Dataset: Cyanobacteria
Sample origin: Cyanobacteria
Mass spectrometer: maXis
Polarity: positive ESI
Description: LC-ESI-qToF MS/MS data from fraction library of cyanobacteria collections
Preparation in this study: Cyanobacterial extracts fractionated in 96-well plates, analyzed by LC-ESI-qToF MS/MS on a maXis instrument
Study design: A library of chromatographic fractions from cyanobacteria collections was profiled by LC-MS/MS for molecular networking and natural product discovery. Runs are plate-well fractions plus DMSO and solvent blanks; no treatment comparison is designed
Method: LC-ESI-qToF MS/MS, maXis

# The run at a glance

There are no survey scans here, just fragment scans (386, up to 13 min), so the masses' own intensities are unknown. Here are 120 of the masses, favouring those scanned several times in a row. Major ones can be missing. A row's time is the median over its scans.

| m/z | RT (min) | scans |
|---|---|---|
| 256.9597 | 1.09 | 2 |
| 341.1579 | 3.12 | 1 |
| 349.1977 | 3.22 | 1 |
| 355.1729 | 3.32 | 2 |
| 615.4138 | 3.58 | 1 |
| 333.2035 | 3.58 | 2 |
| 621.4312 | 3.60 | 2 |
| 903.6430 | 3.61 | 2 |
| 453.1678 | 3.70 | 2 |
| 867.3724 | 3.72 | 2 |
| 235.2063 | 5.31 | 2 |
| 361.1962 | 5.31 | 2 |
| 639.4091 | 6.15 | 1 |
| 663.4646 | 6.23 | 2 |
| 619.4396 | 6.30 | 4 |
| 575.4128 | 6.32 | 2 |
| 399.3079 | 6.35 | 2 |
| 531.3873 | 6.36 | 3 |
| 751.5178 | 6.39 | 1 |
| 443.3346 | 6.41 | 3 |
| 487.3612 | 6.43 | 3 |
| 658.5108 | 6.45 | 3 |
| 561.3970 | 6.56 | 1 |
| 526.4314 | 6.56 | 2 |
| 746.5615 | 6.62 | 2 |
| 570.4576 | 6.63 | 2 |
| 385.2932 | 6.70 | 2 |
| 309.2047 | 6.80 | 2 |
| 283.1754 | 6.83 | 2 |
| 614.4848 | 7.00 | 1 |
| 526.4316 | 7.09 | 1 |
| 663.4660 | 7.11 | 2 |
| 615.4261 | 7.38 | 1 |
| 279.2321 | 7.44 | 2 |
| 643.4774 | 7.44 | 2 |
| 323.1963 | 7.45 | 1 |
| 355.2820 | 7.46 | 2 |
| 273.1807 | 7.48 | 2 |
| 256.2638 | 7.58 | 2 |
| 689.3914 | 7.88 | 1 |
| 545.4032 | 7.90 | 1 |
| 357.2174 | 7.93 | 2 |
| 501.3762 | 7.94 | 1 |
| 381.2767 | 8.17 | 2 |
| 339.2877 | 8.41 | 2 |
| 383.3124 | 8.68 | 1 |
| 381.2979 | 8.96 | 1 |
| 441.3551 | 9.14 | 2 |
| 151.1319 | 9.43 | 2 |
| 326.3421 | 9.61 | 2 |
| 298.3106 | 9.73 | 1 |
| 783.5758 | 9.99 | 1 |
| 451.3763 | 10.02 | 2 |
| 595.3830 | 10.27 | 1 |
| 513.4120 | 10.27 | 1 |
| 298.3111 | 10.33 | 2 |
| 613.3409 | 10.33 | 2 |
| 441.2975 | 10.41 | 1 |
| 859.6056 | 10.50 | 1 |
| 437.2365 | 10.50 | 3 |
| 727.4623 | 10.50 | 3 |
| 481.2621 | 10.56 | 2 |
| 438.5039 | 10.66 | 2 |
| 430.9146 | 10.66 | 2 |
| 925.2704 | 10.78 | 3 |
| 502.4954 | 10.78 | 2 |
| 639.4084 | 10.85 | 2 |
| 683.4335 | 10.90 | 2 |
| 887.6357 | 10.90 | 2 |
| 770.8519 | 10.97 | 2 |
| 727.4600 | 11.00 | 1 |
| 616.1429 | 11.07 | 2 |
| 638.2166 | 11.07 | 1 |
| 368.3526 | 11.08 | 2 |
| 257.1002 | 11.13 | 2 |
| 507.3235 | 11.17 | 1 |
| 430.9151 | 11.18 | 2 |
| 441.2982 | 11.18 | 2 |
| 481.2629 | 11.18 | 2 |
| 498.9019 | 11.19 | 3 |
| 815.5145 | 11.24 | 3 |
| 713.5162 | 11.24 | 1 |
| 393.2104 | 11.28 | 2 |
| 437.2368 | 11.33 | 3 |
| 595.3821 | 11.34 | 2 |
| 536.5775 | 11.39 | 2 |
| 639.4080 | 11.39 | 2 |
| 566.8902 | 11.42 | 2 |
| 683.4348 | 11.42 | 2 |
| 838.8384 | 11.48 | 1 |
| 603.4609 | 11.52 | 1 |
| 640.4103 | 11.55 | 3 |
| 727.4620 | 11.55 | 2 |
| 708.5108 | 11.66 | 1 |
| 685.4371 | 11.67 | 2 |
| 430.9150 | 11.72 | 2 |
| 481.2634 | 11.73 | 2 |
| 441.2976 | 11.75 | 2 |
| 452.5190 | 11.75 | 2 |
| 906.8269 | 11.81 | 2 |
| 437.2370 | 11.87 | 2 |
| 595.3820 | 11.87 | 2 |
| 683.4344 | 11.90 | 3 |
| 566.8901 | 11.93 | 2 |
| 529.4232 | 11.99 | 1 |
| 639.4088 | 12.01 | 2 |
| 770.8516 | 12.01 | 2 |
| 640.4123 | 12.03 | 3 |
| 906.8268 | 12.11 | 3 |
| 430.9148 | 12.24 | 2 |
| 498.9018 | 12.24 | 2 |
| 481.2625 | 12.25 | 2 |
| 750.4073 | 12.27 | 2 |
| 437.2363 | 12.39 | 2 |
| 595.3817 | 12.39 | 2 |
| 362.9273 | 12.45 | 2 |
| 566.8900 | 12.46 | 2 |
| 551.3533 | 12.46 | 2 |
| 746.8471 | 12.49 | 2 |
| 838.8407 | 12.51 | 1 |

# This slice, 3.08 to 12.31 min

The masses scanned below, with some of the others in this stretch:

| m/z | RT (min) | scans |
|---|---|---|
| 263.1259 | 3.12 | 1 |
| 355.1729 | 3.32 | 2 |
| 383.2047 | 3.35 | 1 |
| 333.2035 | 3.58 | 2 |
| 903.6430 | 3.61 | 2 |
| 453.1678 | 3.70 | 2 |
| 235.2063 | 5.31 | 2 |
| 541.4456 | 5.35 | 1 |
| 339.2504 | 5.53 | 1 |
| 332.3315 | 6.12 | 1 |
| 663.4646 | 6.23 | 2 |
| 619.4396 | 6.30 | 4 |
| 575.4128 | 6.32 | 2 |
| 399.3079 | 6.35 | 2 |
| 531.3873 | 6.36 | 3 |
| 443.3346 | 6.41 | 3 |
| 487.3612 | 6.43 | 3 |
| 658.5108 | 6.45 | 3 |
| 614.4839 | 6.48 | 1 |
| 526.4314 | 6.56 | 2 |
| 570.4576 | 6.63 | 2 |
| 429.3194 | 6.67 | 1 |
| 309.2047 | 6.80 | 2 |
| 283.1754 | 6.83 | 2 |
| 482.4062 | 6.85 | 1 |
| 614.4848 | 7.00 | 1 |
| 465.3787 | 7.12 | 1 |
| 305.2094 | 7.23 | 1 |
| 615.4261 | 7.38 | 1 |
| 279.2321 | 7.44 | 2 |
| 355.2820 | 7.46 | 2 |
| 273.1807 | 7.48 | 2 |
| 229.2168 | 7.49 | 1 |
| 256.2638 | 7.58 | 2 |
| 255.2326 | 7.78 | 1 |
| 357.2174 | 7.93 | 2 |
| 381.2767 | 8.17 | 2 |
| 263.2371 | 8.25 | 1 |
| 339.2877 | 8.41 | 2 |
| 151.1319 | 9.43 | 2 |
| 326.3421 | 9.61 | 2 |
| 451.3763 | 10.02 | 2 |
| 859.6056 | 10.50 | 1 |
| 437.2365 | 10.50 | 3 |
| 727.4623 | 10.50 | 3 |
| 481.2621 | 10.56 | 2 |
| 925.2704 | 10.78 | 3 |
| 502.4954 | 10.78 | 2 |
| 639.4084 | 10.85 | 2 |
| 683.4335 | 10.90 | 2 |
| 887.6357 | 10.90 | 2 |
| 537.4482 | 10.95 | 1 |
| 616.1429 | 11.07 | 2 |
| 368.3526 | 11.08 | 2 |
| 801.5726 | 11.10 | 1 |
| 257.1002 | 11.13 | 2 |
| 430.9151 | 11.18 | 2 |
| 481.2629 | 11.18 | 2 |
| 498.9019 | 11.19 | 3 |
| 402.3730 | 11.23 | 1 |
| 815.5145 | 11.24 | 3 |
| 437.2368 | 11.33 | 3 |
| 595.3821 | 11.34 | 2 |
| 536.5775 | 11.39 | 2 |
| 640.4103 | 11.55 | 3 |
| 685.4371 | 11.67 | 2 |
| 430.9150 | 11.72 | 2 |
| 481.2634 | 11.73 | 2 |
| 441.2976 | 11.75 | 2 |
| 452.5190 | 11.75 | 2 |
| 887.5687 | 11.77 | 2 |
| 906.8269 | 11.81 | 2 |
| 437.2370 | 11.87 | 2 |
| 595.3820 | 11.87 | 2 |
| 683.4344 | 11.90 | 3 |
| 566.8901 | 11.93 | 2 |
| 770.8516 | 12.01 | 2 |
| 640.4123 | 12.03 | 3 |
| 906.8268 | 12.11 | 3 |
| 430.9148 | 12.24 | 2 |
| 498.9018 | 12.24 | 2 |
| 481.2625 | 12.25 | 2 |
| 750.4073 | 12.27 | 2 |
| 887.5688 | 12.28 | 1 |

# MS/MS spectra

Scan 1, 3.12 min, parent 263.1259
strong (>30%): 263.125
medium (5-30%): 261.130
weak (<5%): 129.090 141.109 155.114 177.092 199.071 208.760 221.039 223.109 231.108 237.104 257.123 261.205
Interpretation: Tentative composition C15H19O4+. A better scan would help confirm this.

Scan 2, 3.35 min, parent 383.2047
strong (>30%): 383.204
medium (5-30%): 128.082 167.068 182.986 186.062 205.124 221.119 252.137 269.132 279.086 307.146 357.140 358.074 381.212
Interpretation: Tentative composition C18H32NaO7+. Another ion of the same compound would help confirm this. Much of the strong signal is not assigned to this ion.

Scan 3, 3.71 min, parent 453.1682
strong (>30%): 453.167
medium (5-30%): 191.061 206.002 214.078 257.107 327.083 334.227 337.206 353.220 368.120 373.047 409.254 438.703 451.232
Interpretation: Tentative composition C24H30KO6+. Another ion of the same compound would help confirm this.

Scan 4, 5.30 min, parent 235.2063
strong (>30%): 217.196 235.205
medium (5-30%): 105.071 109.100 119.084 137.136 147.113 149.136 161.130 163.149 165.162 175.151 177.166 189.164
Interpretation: The ion is C16H27O+.
Assigned peaks:
105.071: C8H9+
109.100: C8H13+
119.084: C9H11+
163.149: C12H19+ loss of C4H8O
165.162: C12H21+ loss of C4H6O
189.164: C14H21+ loss of C2H6O
217.196: C16H25+ loss of H2O
235.205: C16H27O+ precursor

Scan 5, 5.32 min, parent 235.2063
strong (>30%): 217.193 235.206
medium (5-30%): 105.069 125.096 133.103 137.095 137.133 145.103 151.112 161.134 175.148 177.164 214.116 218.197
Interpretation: Tentative composition C16H27O+.
Assigned peaks:
105.069: C8H9+
125.096: C8H13O+
137.095: C9H13O+ loss of C7H14
137.133: C10H17+ loss of C6H10O
151.112: C10H15O+ loss of C6H12
161.134: C12H17+ loss of C4H10O
175.148: C13H19+ loss of C3H8O
177.164: C13H21+ loss of C3H6O
217.193: C16H25+ loss of H2O
235.206: C16H27O+ precursor

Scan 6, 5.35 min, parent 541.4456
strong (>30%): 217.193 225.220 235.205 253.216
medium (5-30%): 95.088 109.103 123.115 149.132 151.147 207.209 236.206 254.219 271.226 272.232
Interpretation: The ion is C32H61O6+.
Assigned peaks:
109.103: C8H13+
123.115: C9H15+
149.132: C11H17+
151.147: C11H19+
207.209: C15H27+
217.193: C16H25+
225.220: C15H29O+
235.205: C16H27O+
253.216: C16H29O2+
271.226: C16H31O3+

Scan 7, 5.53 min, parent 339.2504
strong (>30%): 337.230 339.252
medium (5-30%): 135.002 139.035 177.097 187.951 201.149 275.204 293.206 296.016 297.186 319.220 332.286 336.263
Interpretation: Tentative composition C20H35O4+. A better scan would help confirm this.

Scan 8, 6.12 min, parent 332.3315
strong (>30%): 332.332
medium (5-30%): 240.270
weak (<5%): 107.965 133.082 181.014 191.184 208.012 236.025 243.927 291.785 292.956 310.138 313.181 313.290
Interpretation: Tentatively Benzyl-dimethyl-tetradecylammonium, CCCCCCCCCCCCCC[N+](C)(C)Cc1ccccc1 or a related isomer (C23H42N, [M]+).

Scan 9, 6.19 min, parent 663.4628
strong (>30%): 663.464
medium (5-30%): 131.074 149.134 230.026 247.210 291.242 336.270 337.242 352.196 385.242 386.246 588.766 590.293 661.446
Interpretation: Tentative composition C40H64NaO6+. A better scan would help confirm this.

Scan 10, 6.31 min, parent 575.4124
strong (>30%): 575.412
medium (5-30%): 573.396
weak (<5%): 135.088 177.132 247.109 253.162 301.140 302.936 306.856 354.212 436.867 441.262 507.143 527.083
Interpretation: Tentative composition C29H60NaO9+. Another ion of the same compound would help confirm this.

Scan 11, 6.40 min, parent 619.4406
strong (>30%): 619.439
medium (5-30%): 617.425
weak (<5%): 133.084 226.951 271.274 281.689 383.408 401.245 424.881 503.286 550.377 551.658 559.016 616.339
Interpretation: Tentative composition C31H64NaO10+. Another ion of the same compound would help confirm this.

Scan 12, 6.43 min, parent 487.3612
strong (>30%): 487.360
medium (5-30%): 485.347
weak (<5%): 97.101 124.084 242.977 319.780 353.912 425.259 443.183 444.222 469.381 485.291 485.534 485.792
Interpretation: Tentative composition C25H52NaO7+. Another ion of the same compound would help confirm this.

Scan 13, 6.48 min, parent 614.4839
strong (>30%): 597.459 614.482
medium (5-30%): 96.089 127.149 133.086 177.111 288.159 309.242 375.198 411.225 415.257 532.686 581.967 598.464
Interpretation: The ion is C31H68NO10+. A better scan would help confirm this.

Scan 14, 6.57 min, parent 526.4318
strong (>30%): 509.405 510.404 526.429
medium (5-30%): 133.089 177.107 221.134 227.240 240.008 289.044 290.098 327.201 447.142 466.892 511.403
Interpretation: Tentative composition C27H60NO8+. Another ion of the same compound would help confirm this.
Assigned peaks:
327.201: C14H31O8+
509.405: C27H57O8+ loss of NH3
510.404: C26H56NO8+ loss of CH4
526.429: C27H60NO8+ precursor

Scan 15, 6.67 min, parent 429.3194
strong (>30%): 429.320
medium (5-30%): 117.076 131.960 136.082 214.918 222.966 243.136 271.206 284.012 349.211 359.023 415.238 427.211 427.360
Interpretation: Tentative composition C22H46NaO6+. Another ion of the same compound would help confirm this.

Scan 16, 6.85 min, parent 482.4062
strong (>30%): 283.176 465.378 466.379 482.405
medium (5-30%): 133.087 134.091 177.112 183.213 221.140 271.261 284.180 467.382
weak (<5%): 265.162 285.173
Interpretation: C25H56NO7+; most likely C25H52O7 as [M+NH4]+. No structure assigned. Likely class: Organooxygen compounds.
Possible structures for C25H52O7 [M+NH4]+ (probability):
CCCCCCCCCCCCCOCCOCCOCCOCCOCCOCCO (33%)
CC(C)CCCCCCCCCCOCCOCCOCCOCCOCCOCCO (15%)
none of these (52%)
Assigned peaks:
283.176: C12H27O7+
465.378: C25H53O7+ loss of NH3
482.405: C25H56NO7+ precursor

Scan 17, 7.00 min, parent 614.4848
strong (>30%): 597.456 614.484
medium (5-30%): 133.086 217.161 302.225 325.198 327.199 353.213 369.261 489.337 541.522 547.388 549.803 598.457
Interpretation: The ion is C31H68NO10+. A better scan would help confirm this.

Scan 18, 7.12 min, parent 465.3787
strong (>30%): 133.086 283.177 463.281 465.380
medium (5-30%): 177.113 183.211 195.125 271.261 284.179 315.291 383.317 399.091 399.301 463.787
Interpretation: Tentative composition C25H53O7+.
Possible structures for C25H52O7 [M+H]+ (probability):
CCCCCCCCCCCCCOCCOCCOCCOCCOCCOCCO (20%)
CCCCCCCCC(CCCC)OCCOCCOCCOCCOCCOCCO (7%)
CCCCCCCC(CCCCC)OCCOCCOCCOCCOCCOCCO (7%)
CCCCCCC(CCCCC)COCCOCCOCCOCCOCCOCCO (5%)
CC(C)CCCCCCCCCCOCCOCCOCCOCCOCCOCCO (3%)
none of these (58%)
Assigned peaks:
183.211: C13H27+
271.261: C17H35O2+
283.177: C12H27O7+
315.291: C19H39O3+
383.317: C23H43O4+
465.380: C25H53O7+ precursor

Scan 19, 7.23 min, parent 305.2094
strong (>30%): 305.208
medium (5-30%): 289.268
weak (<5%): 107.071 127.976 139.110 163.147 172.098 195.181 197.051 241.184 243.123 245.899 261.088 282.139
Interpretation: Tentative composition C19H29O3+. A better scan would help confirm this.

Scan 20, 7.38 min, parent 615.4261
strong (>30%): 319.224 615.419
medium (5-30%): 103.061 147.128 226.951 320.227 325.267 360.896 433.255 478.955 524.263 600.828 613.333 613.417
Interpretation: Tentatively CC(O)CCCCCCCCCCCCCCCCCCCCCC(O)CCOC1OC(CO)C(O)C(O)C1O or a related isomer (C32H64O8, [M+K]+). Another ion of the same compound would help confirm this.
Assigned peaks:
319.224: C20H31O3+
433.255: C20H42KO7+

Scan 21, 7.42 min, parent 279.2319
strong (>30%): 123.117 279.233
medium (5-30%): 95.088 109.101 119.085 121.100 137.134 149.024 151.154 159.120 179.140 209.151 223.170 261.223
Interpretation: The ion is C18H31O2+.
Assigned peaks:
109.101: C8H13+
119.085: C9H11+
121.100: C9H13+
123.117: C9H15+
137.134: C10H17+
209.151: C13H21O2+ loss of C5H10
223.170: C14H23O2+ loss of C4H8
261.223: C18H29O+ loss of H2O
279.233: C18H31O2+ precursor

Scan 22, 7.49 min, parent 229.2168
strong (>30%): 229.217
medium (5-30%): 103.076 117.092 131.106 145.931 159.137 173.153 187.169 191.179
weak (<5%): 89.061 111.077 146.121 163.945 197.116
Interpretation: The ion is C14H29O2+.

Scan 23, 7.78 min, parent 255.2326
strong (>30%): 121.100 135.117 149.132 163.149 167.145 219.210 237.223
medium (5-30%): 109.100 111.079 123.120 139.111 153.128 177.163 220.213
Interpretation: The ion is C16H31O2+.
Assigned peaks:
109.100: C8H13+
111.079: C7H11O+
121.100: C9H13+
135.117: C10H15+
139.111: C9H15O+
153.128: C10H17O+
177.163: C13H21+
219.210: C16H27+ loss of 2 H2O
237.223: C16H29O+ loss of H2O

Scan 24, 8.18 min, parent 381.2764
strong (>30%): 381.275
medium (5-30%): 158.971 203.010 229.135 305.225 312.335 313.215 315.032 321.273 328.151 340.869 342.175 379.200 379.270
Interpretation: Tentative composition C24H38NaO2+. Another ion of the same compound would help confirm this.

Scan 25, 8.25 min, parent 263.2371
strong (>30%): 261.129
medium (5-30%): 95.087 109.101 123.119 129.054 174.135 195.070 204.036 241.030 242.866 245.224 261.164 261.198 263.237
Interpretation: Tentative composition C18H31O+. Another ion of the same compound would help confirm this. Much of the strong signal is not assigned to this ion.

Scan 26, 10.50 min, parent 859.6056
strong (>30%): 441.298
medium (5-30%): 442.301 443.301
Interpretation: The ion is C52H84NaO8+. Likely class: Benzene and substituted derivatives.

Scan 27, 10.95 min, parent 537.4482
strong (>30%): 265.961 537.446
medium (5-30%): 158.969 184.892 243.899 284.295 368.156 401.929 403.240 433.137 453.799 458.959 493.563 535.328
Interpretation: Tentative composition C33H61O5+. A better scan would help confirm this.

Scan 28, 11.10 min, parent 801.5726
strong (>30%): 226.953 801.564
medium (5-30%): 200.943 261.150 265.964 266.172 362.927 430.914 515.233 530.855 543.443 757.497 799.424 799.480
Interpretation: Tentative composition C42H82NaO12+. Another ion of the same compound would help confirm this. Much of the strong signal is not assigned to this ion.

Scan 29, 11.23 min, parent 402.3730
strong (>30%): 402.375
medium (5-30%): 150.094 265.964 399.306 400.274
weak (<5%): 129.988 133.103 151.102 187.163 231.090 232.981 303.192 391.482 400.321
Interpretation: Tentative composition C27H48NO+. A better scan would help confirm this.

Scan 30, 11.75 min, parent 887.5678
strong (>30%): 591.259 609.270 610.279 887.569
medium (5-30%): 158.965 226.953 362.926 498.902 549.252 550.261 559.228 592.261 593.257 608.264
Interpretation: Tentative composition C55H75N4O6+. Likely class: Tetrapyrroles and derivatives.
Possible structures for C55H74N4O6 [M+H]+ (probability):
Bacteriochlorophyll B, CC=C1c2cc3[nH]c4c(c3C)C(=O)C(C(=O)OC)c4c3nc(cc4[nH]c(cc(n2)C1C)c(C(C)=O)c4C)C(C)C3CCC(=O)OCC=C(C)CCCC(C)CCCC(C)CCCC(C)C (13%)
C=Cc1c2[nH]c(c1C)C=C1NC(=C3c4[nH]c(c(C)c4C(=O)C3C(=O)OC)C=c3[nH]c(c(C=O)c3CC)=C2)C(CCC(=O)OCC=C(C)CCCC(C)CCCC(C)CCCC(C)C)C1C (6%)
none of these (81%)
Assigned peaks:
549.252: C33H33N4O4+
550.261: C35H36NO5+
591.259: C35H35N4O5+
593.257: C36H37N2O6+
609.270: C35H37N4O6+
887.569: C55H75N4O6+ precursor

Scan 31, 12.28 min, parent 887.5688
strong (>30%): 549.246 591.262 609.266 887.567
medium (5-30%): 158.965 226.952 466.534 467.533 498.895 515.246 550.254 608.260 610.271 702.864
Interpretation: Tentative composition C55H75N4O6+. Likely class: Tetrapyrroles and derivatives.
Possible structures for C55H74N4O6 [M+H]+ (probability):
Bacteriochlorophyll B, CC=C1c2cc3[nH]c4c(c3C)C(=O)C(C(=O)OC)c4c3nc(cc4[nH]c(cc(n2)C1C)c(C(C)=O)c4C)C(C)C3CCC(=O)OCC=C(C)CCCC(C)CCCC(C)CCCC(C)C (16%)
C=Cc1c2[nH]c(c1C)C=C1NC(=C3c4[nH]c(c(C)c4C(=O)C3C(=O)OC)C=c3[nH]c(c(C=O)c3CC)=C2)C(CCC(=O)OCC=C(C)CCCC(C)CCCC(C)CCCC(C)C)C1C (5%)
C=Cc1c(=CO)c2cc3nc(c4c5nc(cc6[nH]c(cc1[nH]2)c(C)c6CC)=C(C)C5=C(O)C4C(=O)OC)C(CCC(=O)OCC=C(C)CCCC(C)CCCC(C)CCCC(C)C)C3C (4%)
none of these (75%)
Assigned peaks:
549.246: C33H33N4O4+
550.254: C35H36NO5+
591.262: C35H35N4O5+
609.266: C35H37N4O6+
887.567: C55H75N4O6+ precursor

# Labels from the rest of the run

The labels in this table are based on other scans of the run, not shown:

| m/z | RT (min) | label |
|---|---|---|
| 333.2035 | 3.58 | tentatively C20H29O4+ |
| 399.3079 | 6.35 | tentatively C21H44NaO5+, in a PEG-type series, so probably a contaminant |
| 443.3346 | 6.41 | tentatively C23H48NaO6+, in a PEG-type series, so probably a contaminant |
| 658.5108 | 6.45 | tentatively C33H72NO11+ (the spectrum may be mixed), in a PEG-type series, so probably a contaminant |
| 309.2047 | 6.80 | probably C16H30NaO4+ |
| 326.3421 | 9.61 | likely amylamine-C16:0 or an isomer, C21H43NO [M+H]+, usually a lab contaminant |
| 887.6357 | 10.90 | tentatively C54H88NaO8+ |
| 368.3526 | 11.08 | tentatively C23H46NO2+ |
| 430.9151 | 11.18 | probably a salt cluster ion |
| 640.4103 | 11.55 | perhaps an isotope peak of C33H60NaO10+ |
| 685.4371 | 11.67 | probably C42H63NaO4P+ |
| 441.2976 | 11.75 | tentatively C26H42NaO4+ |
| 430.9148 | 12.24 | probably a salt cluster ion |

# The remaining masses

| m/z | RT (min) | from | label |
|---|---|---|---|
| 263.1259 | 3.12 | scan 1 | tentatively C15H19O4+ |
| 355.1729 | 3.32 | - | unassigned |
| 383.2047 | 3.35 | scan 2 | tentatively C18H32NaO7+ (the spectrum may be mixed) |
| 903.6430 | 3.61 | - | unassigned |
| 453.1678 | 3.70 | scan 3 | tentatively C24H30KO6+ |
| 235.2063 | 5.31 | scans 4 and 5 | C16H27O+ |
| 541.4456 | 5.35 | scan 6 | C32H61O6+ |
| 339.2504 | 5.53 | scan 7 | tentatively C20H35O4+ |
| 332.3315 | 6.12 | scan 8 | tentatively Benzyl-dimethyl-tetradecylammonium or an isomer, C23H42N [M]+, usually a lab contaminant |
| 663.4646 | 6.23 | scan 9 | tentatively C40H64NaO6+, in a PEG-type series, so probably a contaminant |
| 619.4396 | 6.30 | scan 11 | tentatively C31H64NaO10+, in a PEG-type series, so probably a contaminant |
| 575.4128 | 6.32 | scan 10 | tentatively C29H60NaO9+, in a PEG-type series, so probably a contaminant |
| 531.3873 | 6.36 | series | probably a PEG-type polymer or detergent, in a series with steps of C2H4O |
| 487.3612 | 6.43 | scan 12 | tentatively C25H52NaO7+, in a PEG-type series, so probably a contaminant |
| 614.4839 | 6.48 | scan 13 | probably C31H68NO10+, in a PEG-type series, so probably a contaminant |
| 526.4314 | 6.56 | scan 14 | tentatively C27H60NO8+, in a PEG-type series, so probably a contaminant |
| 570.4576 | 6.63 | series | probably a PEG-type polymer or detergent, in a series with steps of C2H4O |
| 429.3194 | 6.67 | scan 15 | tentatively C22H46NaO6+, in a PEG-type series, so probably a contaminant |
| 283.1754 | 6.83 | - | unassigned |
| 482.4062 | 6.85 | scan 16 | probably C25H52O7 [M+NH4]+, in a PEG-type series, so probably a contaminant |
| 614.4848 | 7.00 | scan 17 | probably C31H68NO10+, in a PEG-type series, so probably a contaminant |
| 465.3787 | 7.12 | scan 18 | tentatively C25H53O7+ |
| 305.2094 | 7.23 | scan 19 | tentatively C19H29O3+ |
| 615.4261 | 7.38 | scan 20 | tentatively CC(O)CCCCCCCCCCCCCCCCCCCCCC(O)CCOC1OC(CO)C(O)C(O)C1O or an isomer, C32H64O8 [M+K]+ |
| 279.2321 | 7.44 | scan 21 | C18H31O2+ |
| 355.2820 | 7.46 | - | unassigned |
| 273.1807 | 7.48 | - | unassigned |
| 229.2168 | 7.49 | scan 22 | probably C14H29O2+ |
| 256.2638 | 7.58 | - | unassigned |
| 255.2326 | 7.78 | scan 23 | C16H31O2+ |
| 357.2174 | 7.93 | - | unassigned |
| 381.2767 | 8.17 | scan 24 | tentatively C24H38NaO2+ |
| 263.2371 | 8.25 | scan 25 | tentatively C18H31O+ (the spectrum may be mixed) |
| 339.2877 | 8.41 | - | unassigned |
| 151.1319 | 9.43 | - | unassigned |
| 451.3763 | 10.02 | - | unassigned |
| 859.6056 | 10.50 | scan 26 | C52H84NaO8+ |
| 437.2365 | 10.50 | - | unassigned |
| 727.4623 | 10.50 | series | probably a PEG-type polymer or detergent, in a series with steps of C2H4O |
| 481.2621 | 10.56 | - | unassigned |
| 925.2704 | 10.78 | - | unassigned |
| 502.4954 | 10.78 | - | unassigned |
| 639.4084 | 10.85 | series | probably a PEG-type polymer or detergent, in a series with steps of C2H4O |
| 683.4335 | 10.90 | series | probably a PEG-type polymer or detergent, in a series with steps of C2H4O |
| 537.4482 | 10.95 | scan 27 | tentatively C33H61O5+ |
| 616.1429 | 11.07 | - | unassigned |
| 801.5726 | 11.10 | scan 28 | tentatively C42H82NaO12+ (the spectrum may be mixed) |
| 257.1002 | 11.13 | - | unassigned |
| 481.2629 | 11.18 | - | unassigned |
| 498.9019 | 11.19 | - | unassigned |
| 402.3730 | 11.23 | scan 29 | tentatively C27H48NO+ |
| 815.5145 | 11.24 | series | probably a PEG-type polymer or detergent, in a series with steps of C2H4O |
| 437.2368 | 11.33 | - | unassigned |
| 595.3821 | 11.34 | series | probably a PEG-type polymer or detergent, in a series with steps of C2H4O |
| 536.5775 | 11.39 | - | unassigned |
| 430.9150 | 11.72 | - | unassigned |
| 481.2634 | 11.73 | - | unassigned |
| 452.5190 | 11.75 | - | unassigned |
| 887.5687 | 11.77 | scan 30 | tentatively C55H75N4O6+ |
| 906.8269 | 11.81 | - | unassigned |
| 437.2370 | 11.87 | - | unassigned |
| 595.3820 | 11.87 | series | probably a PEG-type polymer or detergent, in a series with steps of C2H4O |
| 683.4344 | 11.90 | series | probably a PEG-type polymer or detergent, in a series with steps of C2H4O |
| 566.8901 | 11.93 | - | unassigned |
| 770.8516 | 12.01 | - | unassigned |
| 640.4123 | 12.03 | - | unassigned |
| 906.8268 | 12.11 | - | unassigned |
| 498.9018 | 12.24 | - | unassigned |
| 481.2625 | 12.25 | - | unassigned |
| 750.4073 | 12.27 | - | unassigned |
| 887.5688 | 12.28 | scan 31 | tentatively C55H75N4O6+ |